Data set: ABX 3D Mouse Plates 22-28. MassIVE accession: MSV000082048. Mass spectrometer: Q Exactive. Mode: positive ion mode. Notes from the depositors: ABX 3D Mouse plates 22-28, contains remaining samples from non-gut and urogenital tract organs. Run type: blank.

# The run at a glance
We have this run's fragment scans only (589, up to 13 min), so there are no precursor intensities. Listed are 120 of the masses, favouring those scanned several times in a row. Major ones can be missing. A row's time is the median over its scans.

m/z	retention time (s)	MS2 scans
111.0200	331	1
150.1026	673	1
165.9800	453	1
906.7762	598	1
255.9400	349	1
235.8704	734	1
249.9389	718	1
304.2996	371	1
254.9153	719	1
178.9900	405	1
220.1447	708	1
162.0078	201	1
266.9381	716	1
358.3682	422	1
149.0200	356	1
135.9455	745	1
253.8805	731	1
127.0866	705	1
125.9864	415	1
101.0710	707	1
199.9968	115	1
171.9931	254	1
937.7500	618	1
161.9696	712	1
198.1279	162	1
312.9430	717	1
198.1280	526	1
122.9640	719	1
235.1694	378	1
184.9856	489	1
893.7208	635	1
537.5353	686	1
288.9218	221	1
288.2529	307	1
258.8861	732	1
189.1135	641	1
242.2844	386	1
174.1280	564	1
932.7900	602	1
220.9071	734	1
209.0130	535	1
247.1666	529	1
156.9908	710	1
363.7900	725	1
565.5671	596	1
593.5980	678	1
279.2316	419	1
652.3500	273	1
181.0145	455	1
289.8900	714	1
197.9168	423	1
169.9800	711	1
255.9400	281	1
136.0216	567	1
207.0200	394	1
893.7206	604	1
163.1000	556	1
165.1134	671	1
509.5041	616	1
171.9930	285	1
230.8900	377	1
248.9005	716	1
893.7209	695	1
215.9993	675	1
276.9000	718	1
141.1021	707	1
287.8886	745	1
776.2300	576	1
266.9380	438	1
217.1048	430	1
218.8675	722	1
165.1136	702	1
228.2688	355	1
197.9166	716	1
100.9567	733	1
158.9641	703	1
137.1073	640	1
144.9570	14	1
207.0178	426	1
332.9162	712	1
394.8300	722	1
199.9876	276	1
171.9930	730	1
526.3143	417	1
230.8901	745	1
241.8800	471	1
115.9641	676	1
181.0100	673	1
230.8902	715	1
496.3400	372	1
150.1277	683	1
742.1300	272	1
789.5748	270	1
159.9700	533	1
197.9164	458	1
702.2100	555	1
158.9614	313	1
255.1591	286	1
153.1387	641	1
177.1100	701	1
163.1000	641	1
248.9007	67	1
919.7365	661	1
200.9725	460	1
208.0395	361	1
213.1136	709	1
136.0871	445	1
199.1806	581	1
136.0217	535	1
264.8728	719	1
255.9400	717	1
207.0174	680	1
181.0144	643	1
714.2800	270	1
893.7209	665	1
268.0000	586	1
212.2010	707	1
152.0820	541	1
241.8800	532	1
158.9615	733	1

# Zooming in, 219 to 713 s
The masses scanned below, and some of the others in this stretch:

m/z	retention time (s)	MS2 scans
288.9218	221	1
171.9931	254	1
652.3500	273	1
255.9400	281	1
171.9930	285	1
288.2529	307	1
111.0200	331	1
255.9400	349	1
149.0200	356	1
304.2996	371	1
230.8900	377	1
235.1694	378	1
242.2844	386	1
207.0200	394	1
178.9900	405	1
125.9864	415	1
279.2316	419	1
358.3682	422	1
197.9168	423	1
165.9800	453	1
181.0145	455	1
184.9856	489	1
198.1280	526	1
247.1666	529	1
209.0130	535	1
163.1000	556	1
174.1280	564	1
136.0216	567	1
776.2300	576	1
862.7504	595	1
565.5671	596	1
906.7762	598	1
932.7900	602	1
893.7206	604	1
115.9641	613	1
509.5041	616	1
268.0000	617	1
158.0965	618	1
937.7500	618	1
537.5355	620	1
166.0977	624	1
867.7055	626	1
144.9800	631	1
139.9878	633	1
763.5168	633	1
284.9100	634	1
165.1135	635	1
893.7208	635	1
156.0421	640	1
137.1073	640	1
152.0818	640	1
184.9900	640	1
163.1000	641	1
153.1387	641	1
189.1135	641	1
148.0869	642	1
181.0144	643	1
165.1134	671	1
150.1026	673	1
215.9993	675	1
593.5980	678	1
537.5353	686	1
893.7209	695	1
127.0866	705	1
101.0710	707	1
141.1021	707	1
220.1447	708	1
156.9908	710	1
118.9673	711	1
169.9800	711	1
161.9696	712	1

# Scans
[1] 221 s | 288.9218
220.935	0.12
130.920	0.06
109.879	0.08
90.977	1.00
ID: Likely inorganic or metal-containing ion. Estimated probability 0.65.

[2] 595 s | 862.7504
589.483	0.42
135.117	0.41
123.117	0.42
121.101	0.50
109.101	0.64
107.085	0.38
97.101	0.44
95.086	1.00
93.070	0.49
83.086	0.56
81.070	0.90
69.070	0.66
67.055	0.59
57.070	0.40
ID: C53H100NO7+; most likely C53H96O7 as [M+NH4]+. No structure assigned. Estimated probability 0.92. Class: Glycerolipids.
Assigned peaks:
  m/z 589.483 C37H65O5+
  m/z 135.117 C10H15+
  m/z 123.117 C9H15+
  m/z 121.101 C9H13+
  m/z 109.101 C8H13+
  m/z 107.085 C8H11+
  m/z 97.101 C7H13+
  m/z 95.086 C7H11+
  m/z 93.070 C7H9+
  m/z 83.086 C6H11+
  m/z 81.070 C6H9+
  m/z 69.070 C5H9+
  m/z 67.055 C5H7+
  m/z 57.070 C4H9+

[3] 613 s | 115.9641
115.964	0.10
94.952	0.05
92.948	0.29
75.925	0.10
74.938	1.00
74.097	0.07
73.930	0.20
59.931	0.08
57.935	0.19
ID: Likely inorganic or metal-containing ion. Estimated probability 0.80.

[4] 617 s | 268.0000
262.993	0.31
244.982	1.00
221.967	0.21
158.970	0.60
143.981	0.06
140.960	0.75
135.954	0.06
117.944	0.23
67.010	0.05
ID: Likely inorganic or metal-containing ion. Estimated probability 0.80.

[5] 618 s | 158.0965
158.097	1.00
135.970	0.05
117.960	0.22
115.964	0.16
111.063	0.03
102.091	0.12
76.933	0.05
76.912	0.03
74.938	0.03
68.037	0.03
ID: Likely inorganic or metal-containing ion. Estimated probability 0.80.

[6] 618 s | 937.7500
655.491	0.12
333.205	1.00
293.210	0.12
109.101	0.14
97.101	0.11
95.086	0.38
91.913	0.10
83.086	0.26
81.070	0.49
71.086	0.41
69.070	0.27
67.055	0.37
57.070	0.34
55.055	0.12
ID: Tentative composition C57H102NaO8+.
Assigned peaks:
  m/z 109.101 C8H13+
  m/z 97.101 C7H13+
  m/z 95.086 C7H11+
  m/z 83.086 C6H11+
  m/z 81.070 C6H9+
  m/z 71.086 C5H11+
  m/z 69.070 C5H9+
  m/z 67.055 C5H7+
  m/z 57.070 C4H9+
  m/z 55.055 C4H7+

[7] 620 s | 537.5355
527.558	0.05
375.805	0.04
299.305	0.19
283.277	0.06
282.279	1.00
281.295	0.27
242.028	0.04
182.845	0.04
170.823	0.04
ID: Tentatively N-[2-(hexadecanoylamino)ethyl]hexadecanamide, CCCCCCCCCCCCCCCC(=O)NCCNC(=O)CCCCCCCCCCCCCCC or a related isomer (C34H68N2O2, [M+H]+). Estimated probability 0.67. Class: Fatty Acyls.
Assigned peaks:
  m/z 299.305 C18H39N2O+
  m/z 282.279 C18H36NO+
  m/z 281.295 C18H37N2+

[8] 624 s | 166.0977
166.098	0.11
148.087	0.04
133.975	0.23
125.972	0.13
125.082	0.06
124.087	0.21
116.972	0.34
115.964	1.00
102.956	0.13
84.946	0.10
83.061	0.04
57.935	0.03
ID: Tentative composition C8H12N3O+. This scan alone may not settle the call. Much of the strong signal is not assigned to this ion.

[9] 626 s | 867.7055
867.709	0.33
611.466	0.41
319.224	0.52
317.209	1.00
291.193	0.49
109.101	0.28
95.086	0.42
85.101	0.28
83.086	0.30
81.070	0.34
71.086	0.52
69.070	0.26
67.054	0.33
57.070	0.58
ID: Tentative composition C53H96NaO7+.
Assigned peaks:
  m/z 867.709 precursor
  m/z 611.466 C37H64NaO5+
  m/z 319.224 C18H32NaO3+
  m/z 291.193 C16H28NaO3+
  m/z 109.101 C8H13+
  m/z 95.086 C7H11+
  m/z 85.101 C6H13+
  m/z 83.086 C6H11+
  m/z 81.070 C6H9+
  m/z 71.086 C5H11+
  m/z 69.070 C5H9+
  m/z 67.054 C5H7+
  m/z 57.070 C4H9+

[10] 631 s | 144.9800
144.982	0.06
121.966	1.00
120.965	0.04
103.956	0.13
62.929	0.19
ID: Likely inorganic or metal-containing ion. This scan alone may not settle the call. Estimated probability 0.78.

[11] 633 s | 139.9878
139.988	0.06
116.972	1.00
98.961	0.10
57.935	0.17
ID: Likely inorganic or metal-containing ion. Estimated probability 0.80.

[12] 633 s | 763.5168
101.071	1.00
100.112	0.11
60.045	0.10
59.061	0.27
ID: No annotation.

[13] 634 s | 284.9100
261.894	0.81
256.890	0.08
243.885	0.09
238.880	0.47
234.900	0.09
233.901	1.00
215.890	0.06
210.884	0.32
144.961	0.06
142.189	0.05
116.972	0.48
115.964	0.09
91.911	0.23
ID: Likely inorganic or metal-containing ion. Estimated probability 0.80.

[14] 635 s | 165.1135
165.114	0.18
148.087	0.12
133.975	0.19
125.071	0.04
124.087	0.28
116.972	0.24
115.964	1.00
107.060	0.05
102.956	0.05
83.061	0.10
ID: Tentative composition C8H13N4+. This scan alone may not settle the call. Much of the strong signal is not assigned to this ion.

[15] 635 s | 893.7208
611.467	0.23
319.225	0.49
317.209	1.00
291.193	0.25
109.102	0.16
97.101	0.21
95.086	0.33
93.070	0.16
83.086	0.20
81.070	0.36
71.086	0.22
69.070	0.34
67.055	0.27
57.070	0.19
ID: Tentative composition C55H98NaO7+.
Assigned peaks:
  m/z 319.225 C18H32NaO3+
  m/z 317.209 C18H30NaO3+
  m/z 291.193 C16H28NaO3+
  m/z 109.102 C8H13+
  m/z 97.101 C7H13+
  m/z 95.086 C7H11+
  m/z 93.070 C7H9+
  m/z 83.086 C6H11+
  m/z 81.070 C6H9+
  m/z 71.086 C5H11+
  m/z 69.070 C5H9+
  m/z 67.055 C5H7+
  m/z 57.070 C4H9+

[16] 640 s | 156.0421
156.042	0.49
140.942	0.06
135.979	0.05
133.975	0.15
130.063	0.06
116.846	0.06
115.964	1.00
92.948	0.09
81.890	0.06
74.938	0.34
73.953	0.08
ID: Likely inorganic or metal-containing ion. Estimated probability 0.80.

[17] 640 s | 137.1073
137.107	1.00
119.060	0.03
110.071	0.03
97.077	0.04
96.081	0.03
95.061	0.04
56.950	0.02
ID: Tentative composition C8H13N2+. Estimated probability 0.84.
Assigned peaks:
  m/z 137.107 precursor
  m/z 97.077 C5H9N2+
  m/z 96.081 C6H10N+
  m/z 95.061 C5H7N2+

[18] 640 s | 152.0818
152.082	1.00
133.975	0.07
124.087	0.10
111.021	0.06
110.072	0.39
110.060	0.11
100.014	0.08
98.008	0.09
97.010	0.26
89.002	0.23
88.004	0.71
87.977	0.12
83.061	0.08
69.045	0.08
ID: Tentative composition C7H10N3O+.

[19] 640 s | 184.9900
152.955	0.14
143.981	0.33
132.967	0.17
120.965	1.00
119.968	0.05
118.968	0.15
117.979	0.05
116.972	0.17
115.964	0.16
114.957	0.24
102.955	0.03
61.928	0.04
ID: Likely inorganic or metal-containing ion. Estimated probability 0.80.

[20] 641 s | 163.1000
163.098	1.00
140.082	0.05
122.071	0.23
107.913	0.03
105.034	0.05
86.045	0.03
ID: Tentative composition C8H11N4+. Estimated probability 0.88.
Assigned peaks:
  m/z 163.098 precursor
  m/z 122.071 C6H8N3+

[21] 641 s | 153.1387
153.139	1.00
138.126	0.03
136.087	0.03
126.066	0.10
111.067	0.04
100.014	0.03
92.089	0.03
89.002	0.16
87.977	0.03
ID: Tentative composition C9H17N2+. This scan alone may not settle the call.

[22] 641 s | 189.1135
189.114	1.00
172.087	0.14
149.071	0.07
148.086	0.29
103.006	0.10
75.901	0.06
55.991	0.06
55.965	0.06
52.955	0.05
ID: Tentative composition C10H13N4+. Estimated probability 0.73.
Assigned peaks:
  m/z 189.114 precursor
  m/z 172.087 C10H10N3+
  m/z 148.086 C8H10N3+

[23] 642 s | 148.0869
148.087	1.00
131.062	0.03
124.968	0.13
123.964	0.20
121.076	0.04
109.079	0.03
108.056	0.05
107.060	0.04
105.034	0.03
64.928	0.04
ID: C8H10N3+; most likely C8H9N3 as [M+H]+. No structure assigned.

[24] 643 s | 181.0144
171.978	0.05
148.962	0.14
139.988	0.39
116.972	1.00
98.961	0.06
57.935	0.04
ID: Likely inorganic or metal-containing ion. Estimated probability 0.80.

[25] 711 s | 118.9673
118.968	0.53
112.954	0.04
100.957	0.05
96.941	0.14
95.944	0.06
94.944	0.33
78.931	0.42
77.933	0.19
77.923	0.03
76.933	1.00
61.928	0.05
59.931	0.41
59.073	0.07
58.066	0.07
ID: Likely inorganic or metal-containing ion. Estimated probability 0.80.

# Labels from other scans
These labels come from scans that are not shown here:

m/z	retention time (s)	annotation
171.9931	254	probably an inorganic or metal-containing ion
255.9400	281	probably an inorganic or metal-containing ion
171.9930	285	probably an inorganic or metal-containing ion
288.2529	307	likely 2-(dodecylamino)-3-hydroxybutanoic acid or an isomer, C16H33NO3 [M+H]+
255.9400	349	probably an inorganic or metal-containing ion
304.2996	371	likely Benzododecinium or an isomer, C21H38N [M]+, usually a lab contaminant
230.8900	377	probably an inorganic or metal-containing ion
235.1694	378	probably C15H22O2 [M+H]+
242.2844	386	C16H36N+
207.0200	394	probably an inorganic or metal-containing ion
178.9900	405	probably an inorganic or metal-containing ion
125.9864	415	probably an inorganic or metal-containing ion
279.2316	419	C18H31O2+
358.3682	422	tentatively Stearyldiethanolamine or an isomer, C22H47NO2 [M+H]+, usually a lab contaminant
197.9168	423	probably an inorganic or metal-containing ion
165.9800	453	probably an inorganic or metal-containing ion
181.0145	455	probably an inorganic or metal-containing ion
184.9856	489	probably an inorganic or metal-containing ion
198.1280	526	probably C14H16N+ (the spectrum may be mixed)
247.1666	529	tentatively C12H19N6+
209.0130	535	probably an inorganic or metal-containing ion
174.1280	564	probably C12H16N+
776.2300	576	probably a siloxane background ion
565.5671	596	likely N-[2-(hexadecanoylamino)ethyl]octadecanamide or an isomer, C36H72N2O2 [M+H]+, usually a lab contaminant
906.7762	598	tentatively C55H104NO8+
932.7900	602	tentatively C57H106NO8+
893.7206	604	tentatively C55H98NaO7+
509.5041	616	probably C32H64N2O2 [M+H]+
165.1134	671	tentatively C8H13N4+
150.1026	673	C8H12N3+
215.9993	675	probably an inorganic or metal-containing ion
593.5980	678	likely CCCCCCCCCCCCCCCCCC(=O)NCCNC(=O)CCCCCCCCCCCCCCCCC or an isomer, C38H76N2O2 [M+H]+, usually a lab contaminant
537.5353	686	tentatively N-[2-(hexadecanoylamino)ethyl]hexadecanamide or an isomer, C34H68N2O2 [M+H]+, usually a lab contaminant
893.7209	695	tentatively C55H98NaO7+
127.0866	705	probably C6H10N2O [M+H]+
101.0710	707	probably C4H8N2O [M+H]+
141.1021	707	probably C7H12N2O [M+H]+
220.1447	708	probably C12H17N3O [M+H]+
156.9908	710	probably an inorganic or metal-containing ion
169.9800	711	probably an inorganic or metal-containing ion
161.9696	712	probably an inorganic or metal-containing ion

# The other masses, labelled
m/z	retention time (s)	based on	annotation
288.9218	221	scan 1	probably an inorganic or metal-containing ion
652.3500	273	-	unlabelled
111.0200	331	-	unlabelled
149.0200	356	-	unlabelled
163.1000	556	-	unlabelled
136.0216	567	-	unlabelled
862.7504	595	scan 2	probably C53H96O7 [M+NH4]+
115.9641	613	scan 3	probably an inorganic or metal-containing ion
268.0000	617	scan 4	probably an inorganic or metal-containing ion
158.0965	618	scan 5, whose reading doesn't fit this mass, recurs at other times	unlabelled (perhaps background, or a peak's tail)
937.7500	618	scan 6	tentatively C57H102NaO8+
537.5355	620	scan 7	tentatively N-[2-(hexadecanoylamino)ethyl]hexadecanamide or an isomer, C34H68N2O2 [M+H]+, usually a lab contaminant
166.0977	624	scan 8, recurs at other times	tentatively C8H12N3O+ (the spectrum may be mixed) (perhaps background, or a peak's tail)
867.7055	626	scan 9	tentatively C53H96NaO7+
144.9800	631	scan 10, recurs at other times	probably an inorganic or metal-containing ion (perhaps background, or a peak's tail)
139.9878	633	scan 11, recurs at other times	probably an inorganic or metal-containing ion (perhaps background, or a peak's tail)
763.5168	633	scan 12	unlabelled
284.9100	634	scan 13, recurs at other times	probably an inorganic or metal-containing ion (perhaps background, or a peak's tail)
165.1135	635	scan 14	tentatively C8H13N4+ (the spectrum may be mixed)
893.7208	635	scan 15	tentatively C55H98NaO7+
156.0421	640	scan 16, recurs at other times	probably an inorganic or metal-containing ion (perhaps background, or a peak's tail)
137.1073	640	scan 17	tentatively C8H13N2+
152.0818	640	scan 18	tentatively C7H10N3O+
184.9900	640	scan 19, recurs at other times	probably an inorganic or metal-containing ion (perhaps background, or a peak's tail)
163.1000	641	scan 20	tentatively C8H11N4+
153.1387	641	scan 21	tentatively C9H17N2+
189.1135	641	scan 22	tentatively C10H13N4+
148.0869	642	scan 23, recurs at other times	probably C8H9N3 [M+H]+ (perhaps background, or a peak's tail)
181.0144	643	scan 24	probably an inorganic or metal-containing ion
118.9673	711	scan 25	probably an inorganic or metal-containing ion